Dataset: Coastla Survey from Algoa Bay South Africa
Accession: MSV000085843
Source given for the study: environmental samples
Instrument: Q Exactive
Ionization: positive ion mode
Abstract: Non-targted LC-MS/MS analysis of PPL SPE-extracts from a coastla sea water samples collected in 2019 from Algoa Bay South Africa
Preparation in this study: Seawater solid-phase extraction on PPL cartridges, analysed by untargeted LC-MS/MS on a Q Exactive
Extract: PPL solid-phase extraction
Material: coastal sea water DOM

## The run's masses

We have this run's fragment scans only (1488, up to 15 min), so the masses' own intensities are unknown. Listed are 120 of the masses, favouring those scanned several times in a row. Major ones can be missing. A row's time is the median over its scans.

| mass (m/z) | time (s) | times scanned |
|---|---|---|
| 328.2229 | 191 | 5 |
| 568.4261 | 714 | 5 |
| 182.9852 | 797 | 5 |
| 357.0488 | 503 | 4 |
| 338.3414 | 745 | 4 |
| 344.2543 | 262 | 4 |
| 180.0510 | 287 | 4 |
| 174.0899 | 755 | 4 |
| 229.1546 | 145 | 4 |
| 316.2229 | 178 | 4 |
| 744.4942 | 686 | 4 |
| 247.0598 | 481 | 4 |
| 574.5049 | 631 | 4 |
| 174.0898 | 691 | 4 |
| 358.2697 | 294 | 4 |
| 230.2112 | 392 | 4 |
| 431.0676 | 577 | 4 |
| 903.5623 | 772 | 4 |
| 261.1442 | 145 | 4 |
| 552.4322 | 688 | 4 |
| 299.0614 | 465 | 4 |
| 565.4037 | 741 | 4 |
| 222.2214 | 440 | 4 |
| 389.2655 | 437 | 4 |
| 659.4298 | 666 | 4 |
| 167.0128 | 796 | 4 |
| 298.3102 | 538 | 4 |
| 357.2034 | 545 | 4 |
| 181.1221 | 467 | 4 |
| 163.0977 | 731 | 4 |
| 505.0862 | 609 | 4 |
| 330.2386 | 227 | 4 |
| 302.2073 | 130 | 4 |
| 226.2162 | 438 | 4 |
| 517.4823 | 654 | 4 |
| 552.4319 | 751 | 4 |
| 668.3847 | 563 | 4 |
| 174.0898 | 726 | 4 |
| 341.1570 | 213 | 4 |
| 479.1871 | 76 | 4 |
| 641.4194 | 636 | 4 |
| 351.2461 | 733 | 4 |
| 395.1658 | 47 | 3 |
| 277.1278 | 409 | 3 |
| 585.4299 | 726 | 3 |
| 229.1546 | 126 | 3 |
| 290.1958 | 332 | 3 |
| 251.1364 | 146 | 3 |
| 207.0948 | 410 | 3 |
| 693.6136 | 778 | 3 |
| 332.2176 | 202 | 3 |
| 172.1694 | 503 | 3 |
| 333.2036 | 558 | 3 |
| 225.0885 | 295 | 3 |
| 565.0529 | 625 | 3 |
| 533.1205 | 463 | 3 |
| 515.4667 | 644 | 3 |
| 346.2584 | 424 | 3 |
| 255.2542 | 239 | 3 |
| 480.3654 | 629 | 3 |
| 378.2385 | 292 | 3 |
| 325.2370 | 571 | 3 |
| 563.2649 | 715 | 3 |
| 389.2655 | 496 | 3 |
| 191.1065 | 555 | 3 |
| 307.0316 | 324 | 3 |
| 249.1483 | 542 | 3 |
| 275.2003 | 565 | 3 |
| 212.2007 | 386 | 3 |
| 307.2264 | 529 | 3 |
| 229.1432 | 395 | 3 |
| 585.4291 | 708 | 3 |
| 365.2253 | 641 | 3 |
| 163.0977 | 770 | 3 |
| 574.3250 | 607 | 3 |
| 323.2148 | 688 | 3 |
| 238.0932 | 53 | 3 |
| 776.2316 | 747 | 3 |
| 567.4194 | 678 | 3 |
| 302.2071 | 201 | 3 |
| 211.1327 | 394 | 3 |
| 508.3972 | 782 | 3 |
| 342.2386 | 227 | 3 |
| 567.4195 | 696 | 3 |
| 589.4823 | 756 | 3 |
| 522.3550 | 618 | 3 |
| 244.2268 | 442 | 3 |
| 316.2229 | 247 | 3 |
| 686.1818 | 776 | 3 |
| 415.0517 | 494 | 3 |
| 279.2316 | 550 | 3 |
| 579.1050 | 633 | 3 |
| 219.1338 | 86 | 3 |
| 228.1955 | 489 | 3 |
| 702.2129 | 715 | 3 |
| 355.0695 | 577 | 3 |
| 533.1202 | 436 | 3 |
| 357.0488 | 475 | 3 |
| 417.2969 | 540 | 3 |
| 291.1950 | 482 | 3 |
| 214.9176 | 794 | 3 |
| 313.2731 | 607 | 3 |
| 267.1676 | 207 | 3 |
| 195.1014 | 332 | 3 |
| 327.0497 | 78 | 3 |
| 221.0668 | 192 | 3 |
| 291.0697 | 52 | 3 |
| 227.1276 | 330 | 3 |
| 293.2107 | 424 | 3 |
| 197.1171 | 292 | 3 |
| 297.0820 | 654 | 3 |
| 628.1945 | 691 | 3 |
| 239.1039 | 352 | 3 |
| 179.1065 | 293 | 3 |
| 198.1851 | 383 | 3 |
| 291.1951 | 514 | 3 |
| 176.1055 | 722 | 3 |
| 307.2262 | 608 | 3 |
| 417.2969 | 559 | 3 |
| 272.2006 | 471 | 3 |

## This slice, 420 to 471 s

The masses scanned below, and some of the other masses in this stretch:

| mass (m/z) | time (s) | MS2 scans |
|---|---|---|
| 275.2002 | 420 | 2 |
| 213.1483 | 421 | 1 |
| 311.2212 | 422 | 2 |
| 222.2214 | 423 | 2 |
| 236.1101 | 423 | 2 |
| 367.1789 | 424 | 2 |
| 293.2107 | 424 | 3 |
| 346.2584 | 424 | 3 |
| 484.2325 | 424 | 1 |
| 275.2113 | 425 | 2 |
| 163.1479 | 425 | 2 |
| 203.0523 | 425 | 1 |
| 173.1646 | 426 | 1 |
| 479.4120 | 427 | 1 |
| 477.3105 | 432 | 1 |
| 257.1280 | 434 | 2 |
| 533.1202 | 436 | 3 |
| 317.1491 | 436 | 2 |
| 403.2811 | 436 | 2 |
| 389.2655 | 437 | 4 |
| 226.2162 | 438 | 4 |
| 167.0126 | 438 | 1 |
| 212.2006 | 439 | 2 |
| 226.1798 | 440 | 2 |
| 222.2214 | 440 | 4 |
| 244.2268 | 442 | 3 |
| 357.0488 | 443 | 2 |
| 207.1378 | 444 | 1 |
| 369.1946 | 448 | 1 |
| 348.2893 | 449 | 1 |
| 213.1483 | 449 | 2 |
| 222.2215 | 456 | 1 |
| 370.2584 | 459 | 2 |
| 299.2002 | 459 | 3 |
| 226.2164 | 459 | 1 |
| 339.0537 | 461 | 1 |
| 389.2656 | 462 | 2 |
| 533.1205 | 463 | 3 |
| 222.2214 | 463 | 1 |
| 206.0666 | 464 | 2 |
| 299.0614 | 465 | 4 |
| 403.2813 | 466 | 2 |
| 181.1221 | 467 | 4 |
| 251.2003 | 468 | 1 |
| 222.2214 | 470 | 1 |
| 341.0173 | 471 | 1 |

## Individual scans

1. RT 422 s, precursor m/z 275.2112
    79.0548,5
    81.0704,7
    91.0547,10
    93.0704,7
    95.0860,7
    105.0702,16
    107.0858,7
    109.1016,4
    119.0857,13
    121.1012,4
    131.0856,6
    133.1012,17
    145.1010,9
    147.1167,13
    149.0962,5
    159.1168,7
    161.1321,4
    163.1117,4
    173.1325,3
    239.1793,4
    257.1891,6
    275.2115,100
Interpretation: Fragments with one fitting formula: 173.1325 C13H17+, 163.1117 C11H15O+, 159.1168 C12H15+, 149.0962 C10H13O+, 147.1167 C11H15+, 145.1010 C11H13+, 133.1012 C10H13+, 131.0856 C10H11+, 121.1012 C9H13+, 119.0857 C9H11+, 109.1016 C8H13+, 107.0858 C8H11+, 105.0702 C8H9+, 95.0860 C7H11+, 93.0704 C7H9+, 91.0547 C7H7+, 81.0704 C6H9+. Often a marker: 91.0547 (benzyl or tropylium); isomers are possible. Candidate ion formulas, none certain: C17H27N2O+, score 0.49. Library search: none.

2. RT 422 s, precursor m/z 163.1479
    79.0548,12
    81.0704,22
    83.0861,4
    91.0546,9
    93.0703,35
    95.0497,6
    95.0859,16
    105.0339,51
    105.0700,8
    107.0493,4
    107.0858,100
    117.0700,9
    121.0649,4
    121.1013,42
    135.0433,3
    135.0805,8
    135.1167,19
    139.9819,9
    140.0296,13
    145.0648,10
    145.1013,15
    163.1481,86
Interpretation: Ion formula C12H19+; adduct and structure open.
Peak formulas, by exact mass: 163.1481 = C12H19+ (precursor); 135.1167 = C10H15+ (loss of C2H4); 121.1013 = C9H13+ (loss of C3H6); 107.0858 = C8H11+ (loss of C4H8); 105.0700 = C8H9+ (loss of C4H10); 95.0859 = C7H11+ (loss of C5H8); 93.0703 = C7H9+ (loss of C5H10); 91.0546 = C7H7+ (loss of C5H12); 83.0861 = C6H11+ (loss of C6H8); 81.0704 = C6H9+ (loss of C6H10); 79.0548 = C6H7+ (loss of C6H12)

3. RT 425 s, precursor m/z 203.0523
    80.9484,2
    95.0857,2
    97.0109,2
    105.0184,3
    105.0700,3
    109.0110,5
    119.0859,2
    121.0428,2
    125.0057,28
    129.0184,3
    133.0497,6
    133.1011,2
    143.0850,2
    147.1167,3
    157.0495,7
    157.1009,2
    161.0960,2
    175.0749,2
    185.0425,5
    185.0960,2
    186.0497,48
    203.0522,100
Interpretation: Tentatively Diphenylsulfoxide, [O-][S+](c1ccccc1)c1ccccc1 (C12H10OS, [M+H]+).
Peak formulas, by exact mass: 203.0522 = C12H11OS+ (precursor); 186.0497 = C12H10S+•; 185.0425 = C12H9S+ (loss of H2O); 125.0057 = C6H5OS+ (loss of C6H6); 109.0110 = C6H5S+ (loss of C6H6O); 105.0700 = C8H9+ (loss of C4H2OS); 97.0109 = C5H5S+ (loss of C7H6O)
Possible structures for C12H10OS [M+H]+ (probability): Diphenylsulfoxide, [O-][S+](c1ccccc1)c1ccccc1 0.62; not listed 0.38

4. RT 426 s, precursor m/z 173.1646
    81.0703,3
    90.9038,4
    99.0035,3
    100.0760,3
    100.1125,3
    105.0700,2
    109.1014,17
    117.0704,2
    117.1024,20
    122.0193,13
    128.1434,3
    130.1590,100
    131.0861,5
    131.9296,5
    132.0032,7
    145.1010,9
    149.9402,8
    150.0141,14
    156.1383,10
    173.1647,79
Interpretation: Tentatively 1,1-dibutylurea, CCCCN(CCCC)C(N)=O (C9H20N2O, [M+H]+). Class: Organic carbonic acids and derivatives.
Peak formulas, by exact mass: 173.1647 = C9H21N2O+ (precursor); 156.1383 = C9H18NO+ (loss of NH3); 130.1590 = C8H20N+ (loss of HNCO); 117.1024 = C5H13N2O+ (loss of C4H8); 109.1014 = C8H13+
Possible structures for C9H20N2O [M+H]+ (probability): 1,1-dibutylurea, CCCCN(CCCC)C(N)=O 0.52; not listed 0.48

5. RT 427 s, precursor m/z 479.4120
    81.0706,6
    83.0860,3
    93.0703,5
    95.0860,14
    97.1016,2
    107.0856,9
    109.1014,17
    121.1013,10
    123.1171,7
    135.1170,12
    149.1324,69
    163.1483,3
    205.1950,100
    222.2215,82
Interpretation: Fragments with one fitting formula: 149.1324 C11H17+, 135.1170 C10H15+, 123.1171 C9H15+, 121.1013 C9H13+, 109.1014 C8H13+, 107.0856 C8H11+, 95.0860 C7H11+, 93.0703 C7H9+. No confident formula. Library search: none.

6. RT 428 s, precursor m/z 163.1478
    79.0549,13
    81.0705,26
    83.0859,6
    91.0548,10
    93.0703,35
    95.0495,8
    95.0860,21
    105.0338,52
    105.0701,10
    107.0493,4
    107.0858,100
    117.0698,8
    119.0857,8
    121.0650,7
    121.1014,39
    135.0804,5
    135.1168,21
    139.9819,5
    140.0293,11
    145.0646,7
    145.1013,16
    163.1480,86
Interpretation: Ion formula C12H19+; adduct and structure open.
Peak formulas, by exact mass: 163.1480 = C12H19+ (precursor); 135.1168 = C10H15+ (loss of C2H4); 121.1014 = C9H13+ (loss of C3H6); 119.0857 = C9H11+ (loss of C3H8); 107.0858 = C8H11+ (loss of C4H8); 105.0701 = C8H9+ (loss of C4H10); 95.0860 = C7H11+ (loss of C5H8); 93.0703 = C7H9+ (loss of C5H10); 91.0548 = C7H7+ (loss of C5H12); 83.0859 = C6H11+ (loss of C6H8); 81.0705 = C6H9+ (loss of C6H10); 79.0549 = C6H7+ (loss of C6H12)

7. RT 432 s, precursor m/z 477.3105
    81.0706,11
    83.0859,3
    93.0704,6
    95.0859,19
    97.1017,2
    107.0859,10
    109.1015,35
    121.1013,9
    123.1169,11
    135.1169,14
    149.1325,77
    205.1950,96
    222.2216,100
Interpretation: Tentative composition C30H41N2O3+.
Peak formulas, by exact mass: 222.2216 = C15H28N+; 205.1950 = C15H25+; 149.1325 = C11H17+; 135.1169 = C10H15+; 123.1169 = C9H15+; 121.1013 = C9H13+; 109.1015 = C8H13+; 107.0859 = C8H11+; 95.0859 = C7H11+; 93.0704 = C7H9+; 81.0706 = C6H9+

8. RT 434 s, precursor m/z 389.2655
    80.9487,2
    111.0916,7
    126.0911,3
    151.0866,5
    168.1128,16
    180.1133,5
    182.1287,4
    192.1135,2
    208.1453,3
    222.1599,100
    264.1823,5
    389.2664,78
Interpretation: Tentative composition C20H33N6O2+.
Peak formulas, by exact mass: 389.2664 = C20H33N6O2+ (precursor); 264.1823 = C13H22N5O+ (loss of C7H11NO); 222.1599 = C12H20N3O+ (loss of C8H13N3O); 182.1287 = C9H16N3O+; 180.1133 = C9H14N3O+; 168.1128 = C8H14N3O+; 151.0866 = C8H11N2O+; 111.0916 = C6H11N2+

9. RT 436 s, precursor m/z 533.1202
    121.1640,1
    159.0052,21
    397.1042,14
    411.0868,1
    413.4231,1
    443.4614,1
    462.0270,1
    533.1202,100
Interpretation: [M+Na]+ of C30H22O8; a weak lead is O=C1c2ccc(O)cc2OC(c2ccc(O)cc2)C1C1C(=O)c2ccc(O)cc2OC1c1ccc(O)cc1 or something close to it.
Peak formulas, by exact mass: 533.1202 = C30H22NaO8+ (precursor); 411.0868 = C25H15O6+ (loss of C5H7NaO2); 397.1042 = C23H18NaO5+ (loss of C7H4O3); 159.0052 = C7H4NaO3+
Possible structures for C30H22O8 [M+Na]+ (probability): O=C1c2ccc(O)cc2OC(c2ccc(O)cc2)C1C1C(=O)c2ccc(O)cc2OC1c1ccc(O)cc1 0.17; O=C(C=Cc1ccc(O)cc1)c1ccc2c(c1O)C(C(=O)c1ccc(O)cc1O)C(c1ccc(O)cc1)O2 0.12; O=C(C=Cc1ccc(O)cc1)c1cc2c(cc1O)OC(c1ccc(O)cc1)C2C(=O)c1ccc(O)cc1O 0.06; O=C(C=Cc1ccc2c(c1)C(C(=O)c1ccc(O)cc1O)C(c1ccc(O)cc1)O2)c1ccc(O)cc1O 0.05; not listed 0.60

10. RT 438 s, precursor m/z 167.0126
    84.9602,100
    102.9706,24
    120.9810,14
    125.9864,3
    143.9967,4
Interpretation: Probably not a sample metabolite as such: calcium adduct ion, CaC5H7N2O2+.

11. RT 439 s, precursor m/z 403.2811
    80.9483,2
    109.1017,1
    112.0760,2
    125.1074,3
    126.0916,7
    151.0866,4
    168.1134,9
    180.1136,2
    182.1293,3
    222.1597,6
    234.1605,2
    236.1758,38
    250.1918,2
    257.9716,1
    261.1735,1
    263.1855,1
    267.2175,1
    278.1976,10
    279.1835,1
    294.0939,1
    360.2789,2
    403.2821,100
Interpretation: Fragments with one fitting formula: 168.1134 C8H14N3O+, 151.0866 C8H11N2O+, 126.0916 C7H12NO+, 125.1074 C7H13N2+, 112.0760 C6H10NO+. Candidate ion formulas, none certain: C21H35N6O2+, score 0.17. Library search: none.

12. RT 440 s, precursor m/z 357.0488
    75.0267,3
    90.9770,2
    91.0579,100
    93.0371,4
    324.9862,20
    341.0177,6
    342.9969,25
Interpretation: Candidate ion formulas, none certain: C15H18ClN2O2S2+, score 0.27. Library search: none.

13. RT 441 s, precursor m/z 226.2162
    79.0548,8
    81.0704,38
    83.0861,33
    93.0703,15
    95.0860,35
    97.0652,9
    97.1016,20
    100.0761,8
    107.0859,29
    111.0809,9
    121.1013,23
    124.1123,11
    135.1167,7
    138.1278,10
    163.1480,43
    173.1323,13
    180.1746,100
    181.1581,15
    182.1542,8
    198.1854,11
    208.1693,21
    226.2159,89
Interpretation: Ion formula C14H28NO+; adduct and structure open.
Peak formulas, by exact mass: 226.2159 = C14H28NO+ (precursor); 198.1854 = C12H24NO+ (loss of C2H4); 182.1542 = C11H20NO+ (loss of C3H8); 181.1581 = C12H21O+ (loss of C2H7N); 180.1746 = C12H22N+ (loss of C2H6O); 163.1480 = C12H19+; 138.1278 = C9H16N+ (loss of C5H12O); 124.1123 = C8H14N+ (loss of C6H14O); 121.1013 = C9H13+; 111.0809 = C7H11O+ (loss of C7H17N); 107.0859 = C8H11+; 100.0761 = C5H10NO+ (loss of C9H18); 97.1016 = C7H13+ (loss of C7H15NO); 97.0652 = C6H9O+ (loss of C8H19N); 95.0860 = C7H11+ (loss of C7H17NO); 93.0703 = C7H9+; 83.0861 = C6H11+ (loss of C8H17NO); 81.0704 = C6H9+ (loss of C8H19NO); 79.0548 = C6H7+

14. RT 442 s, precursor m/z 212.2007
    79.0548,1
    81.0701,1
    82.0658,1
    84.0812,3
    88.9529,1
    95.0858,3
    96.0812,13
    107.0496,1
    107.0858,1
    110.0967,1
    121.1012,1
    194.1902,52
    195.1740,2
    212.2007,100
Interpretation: C13H26NO+; most likely C13H25NO as [M+H]+. No structure assigned.
Peak formulas, by exact mass: 212.2007 = C13H26NO+ (precursor); 195.1740 = C13H23O+ (loss of NH3); 194.1902 = C13H24N+ (loss of H2O); 96.0812 = C6H10N+ (loss of C7H16O); 95.0858 = C7H11+ (loss of C6H15NO); 84.0812 = C5H10N+ (loss of C8H16O)
Possible structures for C13H25NO [M+H]+ (probability): 1-piperidin-2-yloctan-1-one, CCCCCCCC(=O)C1CCCCN1 0.26; 1-pyrrolidin-2-ylnonan-1-one, CCCCCCCCC(=O)C1CCCN1 0.11; 1-(2-methylpyrrolidin-2-yl)octan-1-one, CCCCCCCC(=O)C1(C)CCCN1 0.03; not listed 0.60

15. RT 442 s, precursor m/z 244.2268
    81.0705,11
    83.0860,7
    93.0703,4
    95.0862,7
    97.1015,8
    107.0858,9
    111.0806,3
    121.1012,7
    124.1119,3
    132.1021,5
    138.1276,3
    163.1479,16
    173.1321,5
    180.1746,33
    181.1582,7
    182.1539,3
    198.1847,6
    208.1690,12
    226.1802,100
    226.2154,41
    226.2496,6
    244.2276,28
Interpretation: C14H30NO2+; most likely C14H29NO2 as [M+H]+. No structure assigned.

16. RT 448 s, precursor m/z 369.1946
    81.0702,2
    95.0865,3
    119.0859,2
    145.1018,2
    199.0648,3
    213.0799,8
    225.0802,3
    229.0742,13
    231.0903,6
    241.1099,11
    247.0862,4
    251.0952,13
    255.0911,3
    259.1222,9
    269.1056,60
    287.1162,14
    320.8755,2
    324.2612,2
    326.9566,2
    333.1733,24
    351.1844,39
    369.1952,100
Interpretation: Losses from the precursor: H2O to 351.1844, 2 H2O to 333.1733. No confident formula. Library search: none.

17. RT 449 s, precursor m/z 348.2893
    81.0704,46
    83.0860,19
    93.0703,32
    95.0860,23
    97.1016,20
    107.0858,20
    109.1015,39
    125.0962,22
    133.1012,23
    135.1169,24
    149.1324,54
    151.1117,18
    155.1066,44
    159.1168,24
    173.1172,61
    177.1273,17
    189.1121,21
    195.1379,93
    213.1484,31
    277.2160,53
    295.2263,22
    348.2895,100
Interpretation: Tentative composition C22H38NO2+.
Peak formulas, by exact mass: 348.2895 = C22H38NO2+ (precursor); 277.2160 = C18H29O2+ (loss of C4H9N); 195.1379 = C12H19O2+ (loss of C10H19N); 177.1273 = C12H17O+ (loss of C10H21NO); 159.1168 = C12H15+ (loss of C10H23NO2); 155.1066 = C9H15O2+ (loss of C13H23N); 151.1117 = C10H15O+ (loss of C12H23NO); 149.1324 = C11H17+ (loss of C11H21NO2); 135.1169 = C10H15+; 133.1012 = C10H13+; 125.0962 = C8H13O+; 109.1015 = C8H13+; 107.0858 = C8H11+; 97.1016 = C7H13+; 95.0860 = C7H11+; 93.0703 = C7H9+; 83.0860 = C6H11+; 81.0704 = C6H9+

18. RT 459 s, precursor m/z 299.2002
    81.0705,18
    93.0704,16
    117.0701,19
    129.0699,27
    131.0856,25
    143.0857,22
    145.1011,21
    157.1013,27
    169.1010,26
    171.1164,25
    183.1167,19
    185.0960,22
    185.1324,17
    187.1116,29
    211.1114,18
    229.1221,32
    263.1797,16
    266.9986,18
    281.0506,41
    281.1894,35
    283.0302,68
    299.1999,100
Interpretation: Ion formula C20H27O2+; adduct and structure open.
Peak formulas, by exact mass: 299.1999 = C20H27O2+ (precursor); 263.1797 = C20H23+ (loss of 2 H2O); 229.1221 = C15H17O2+ (loss of C5H10); 211.1114 = C15H15O+ (loss of C5H12O); 187.1116 = C13H15O+ (loss of C7H12O); 185.1324 = C14H17+ (loss of C6H10O2); 185.0960 = C13H13O+ (loss of C7H14O); 183.1167 = C14H15+ (loss of C6H12O2); 171.1164 = C13H15+ (loss of C7H12O2); 169.1010 = C13H13+ (loss of C7H14O2); 157.1013 = C12H13+ (loss of C8H14O2); 145.1011 = C11H13+ (loss of C9H14O2); 143.0857 = C11H11+ (loss of C9H16O2); 131.0856 = C10H11+ (loss of C10H16O2); 129.0699 = C10H9+ (loss of C10H18O2); 117.0701 = C9H9+ (loss of C11H18O2); 93.0704 = C7H9+; 81.0705 = C6H9+

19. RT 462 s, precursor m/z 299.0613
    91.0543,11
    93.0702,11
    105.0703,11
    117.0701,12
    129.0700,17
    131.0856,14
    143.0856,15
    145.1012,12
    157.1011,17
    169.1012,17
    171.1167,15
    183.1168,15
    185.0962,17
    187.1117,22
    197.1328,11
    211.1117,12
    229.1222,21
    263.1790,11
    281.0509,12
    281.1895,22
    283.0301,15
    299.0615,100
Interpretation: Losses from the precursor: H2O to 281.0509. Fragments with one fitting formula: 93.0702 C7H9+, 91.0543 C7H7+. Often a marker: 91.0543 (benzyl or tropylium); isomers are possible. No confident formula. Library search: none.

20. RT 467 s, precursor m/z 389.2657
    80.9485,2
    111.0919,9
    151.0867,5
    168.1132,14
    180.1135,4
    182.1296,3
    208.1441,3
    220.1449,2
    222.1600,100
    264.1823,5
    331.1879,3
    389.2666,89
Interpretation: Tentative composition C20H33N6O2+.
Peak formulas, by exact mass: 389.2666 = C20H33N6O2+ (precursor); 264.1823 = C13H22N5O+ (loss of C7H11NO); 222.1600 = C12H20N3O+ (loss of C8H13N3O); 168.1132 = C8H14N3O+; 151.0867 = C8H11N2O+; 111.0919 = C6H11N2+

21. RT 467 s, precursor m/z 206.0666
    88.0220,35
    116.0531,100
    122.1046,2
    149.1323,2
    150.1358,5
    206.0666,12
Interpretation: C8H16NOS2+; most likely C8H15NOS2 as [M+H]+. No structure assigned.
Peak formulas, by exact mass: 206.0666 = C8H16NOS2+ (precursor); 116.0531 = C5H10NS+ (loss of C3H6OS); 88.0220 = C3H6NS+ (loss of C5H10OS)
Possible structures for C8H15NOS2 [M+H]+ (probability): oxiran-2-ylmethyl N,N-diethylcarbamodithioate, CCN(CC)C(=S)SCC1CO1 0.17; 2-oxopropyl N,N-diethylcarbamodithioate, CCN(CC)C(=S)SCC(C)=O 0.09; not listed 0.74

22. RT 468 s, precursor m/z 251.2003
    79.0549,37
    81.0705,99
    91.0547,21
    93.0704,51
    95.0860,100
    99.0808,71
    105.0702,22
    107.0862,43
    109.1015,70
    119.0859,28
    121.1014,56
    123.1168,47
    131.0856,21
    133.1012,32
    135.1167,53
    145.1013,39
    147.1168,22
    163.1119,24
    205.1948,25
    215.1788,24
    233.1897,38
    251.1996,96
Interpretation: Ion formula C16H27O2+; adduct and structure open.
Peak formulas, by exact mass: 251.1996 = C16H27O2+ (precursor); 233.1897 = C16H25O+ (loss of H2O); 215.1788 = C16H23+ (loss of 2 H2O); 205.1948 = C15H25+ (loss of CH2O2); 163.1119 = C11H15O+ (loss of C5H12O); 147.1168 = C11H15+ (loss of C5H12O2); 135.1167 = C10H15+ (loss of C6H12O2); 133.1012 = C10H13+ (loss of C6H14O2); 131.0856 = C10H11+; 123.1168 = C9H15+ (loss of C7H12O2); 121.1014 = C9H13+ (loss of C7H14O2); 119.0859 = C9H11+ (loss of C7H16O2); 109.1015 = C8H13+ (loss of C8H14O2); 107.0862 = C8H11+ (loss of C8H16O2); 105.0702 = C8H9+ (loss of C8H18O2); 99.0808 = C6H11O+ (loss of C10H16O); 95.0860 = C7H11+ (loss of C9H16O2); 93.0704 = C7H9+ (loss of C9H18O2); 91.0547 = C7H7+ (loss of C9H20O2); 81.0705 = C6H9+ (loss of C10H18O2); 79.0549 = C6H7+ (loss of C10H20O2)

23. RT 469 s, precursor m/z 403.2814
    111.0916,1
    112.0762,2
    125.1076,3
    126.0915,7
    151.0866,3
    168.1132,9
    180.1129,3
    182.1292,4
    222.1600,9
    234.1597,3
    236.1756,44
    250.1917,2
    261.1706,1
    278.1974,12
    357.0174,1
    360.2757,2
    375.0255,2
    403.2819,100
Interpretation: Fragments with one fitting formula: 168.1132 C8H14N3O+, 151.0866 C8H11N2O+, 126.0915 C7H12NO+, 125.1076 C7H13N2+. Candidate ion formulas, none certain: C21H35N6O2+, score 0.17. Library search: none.

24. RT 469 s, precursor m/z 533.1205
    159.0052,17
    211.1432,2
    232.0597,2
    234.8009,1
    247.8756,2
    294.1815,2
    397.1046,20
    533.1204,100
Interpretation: Tentative composition C30H22NaO8+.
Peak formulas, by exact mass: 533.1204 = C30H22NaO8+ (precursor); 397.1046 = C23H18NaO5+ (loss of C7H4O3); 159.0052 = C7H4NaO3+
Possible structures for C30H22O8 [M+Na]+ (probability): O=C1c2ccc(O)cc2OC(c2ccc(O)cc2)C1C1C(=O)c2ccc(O)cc2OC1c1ccc(O)cc1 0.23; O=C(C=Cc1ccc2c(c1)C(C(=O)c1ccc(O)cc1O)C(c1ccc(O)cc1)O2)c1ccc(O)cc1O 0.04; O=C(C=Cc1ccc(O)cc1)c1ccc2c(c1O)C(C(=O)c1ccc(O)cc1O)C(c1ccc(O)cc1)O2 0.04; not listed 0.69

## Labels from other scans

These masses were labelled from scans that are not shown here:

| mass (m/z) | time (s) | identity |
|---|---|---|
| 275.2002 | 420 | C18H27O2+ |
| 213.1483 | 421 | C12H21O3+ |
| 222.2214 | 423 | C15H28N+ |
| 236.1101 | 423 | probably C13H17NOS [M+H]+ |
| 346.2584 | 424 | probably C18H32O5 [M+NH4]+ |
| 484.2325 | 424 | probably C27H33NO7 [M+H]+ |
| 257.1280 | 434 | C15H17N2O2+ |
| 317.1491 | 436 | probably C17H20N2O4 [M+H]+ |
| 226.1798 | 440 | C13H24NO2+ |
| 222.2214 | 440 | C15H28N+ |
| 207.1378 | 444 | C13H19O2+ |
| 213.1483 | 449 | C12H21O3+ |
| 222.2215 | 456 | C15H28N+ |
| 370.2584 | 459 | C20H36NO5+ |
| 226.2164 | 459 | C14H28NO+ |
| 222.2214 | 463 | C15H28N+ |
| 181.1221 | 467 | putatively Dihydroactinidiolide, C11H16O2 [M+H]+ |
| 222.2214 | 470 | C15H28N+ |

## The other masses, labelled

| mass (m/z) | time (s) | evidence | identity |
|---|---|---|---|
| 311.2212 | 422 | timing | probably [M+H-H2O]+ of the molecule that gives 346.2584 (C18H32O5) |
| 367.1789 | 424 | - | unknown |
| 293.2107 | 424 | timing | probably [M+H-2H2O]+ of the molecule that gives 346.2584 (C18H32O5) |
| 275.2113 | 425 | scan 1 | unknown |
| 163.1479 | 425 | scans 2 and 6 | C12H19+ |
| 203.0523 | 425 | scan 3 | tentatively Diphenylsulfoxide, C12H10OS [M+H]+, usually a lab contaminant |
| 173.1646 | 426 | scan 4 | tentatively 1,1-dibutylurea, C9H20N2O [M+H]+ |
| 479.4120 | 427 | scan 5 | unknown |
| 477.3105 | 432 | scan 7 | tentatively C30H41N2O3+ |
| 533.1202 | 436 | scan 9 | tentatively O=C1c2ccc(O)cc2OC(c2ccc(O)cc2)C1C1C(=O)c2ccc(O)cc2OC1c1ccc(O)cc1 or an isomer, C30H22O8 [M+Na]+ |
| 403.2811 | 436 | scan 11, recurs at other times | unknown (perhaps background, or a peak's tail) |
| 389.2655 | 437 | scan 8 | tentatively C20H33N6O2+ |
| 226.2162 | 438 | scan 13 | C14H28NO+ |
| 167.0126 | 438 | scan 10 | probably a calcium adduct ion |
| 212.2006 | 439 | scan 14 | probably C13H25NO [M+H]+ |
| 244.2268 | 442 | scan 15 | probably C14H29NO2 [M+H]+ |
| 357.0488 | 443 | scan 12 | unknown |
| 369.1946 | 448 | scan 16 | unknown |
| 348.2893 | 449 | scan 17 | tentatively C22H38NO2+ |
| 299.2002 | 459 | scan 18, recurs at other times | C20H27O2+ (perhaps background, or a peak's tail) |
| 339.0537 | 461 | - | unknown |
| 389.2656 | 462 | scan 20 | tentatively C20H33N6O2+ |
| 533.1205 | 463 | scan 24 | tentatively C30H22NaO8+ |
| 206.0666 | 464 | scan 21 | probably C8H15NOS2 [M+H]+ |
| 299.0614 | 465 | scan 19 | unknown |
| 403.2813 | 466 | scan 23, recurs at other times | unknown (perhaps background, or a peak's tail) |
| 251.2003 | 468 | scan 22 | C16H27O2+ |
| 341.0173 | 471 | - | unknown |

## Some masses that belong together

- At 424 s, 3 masses probably come from one molecule, C18H32O5: 346.2584 [M+NH4]+, 311.2212 [M+H-H2O]+ and 293.2107 [M+H-2H2O]+.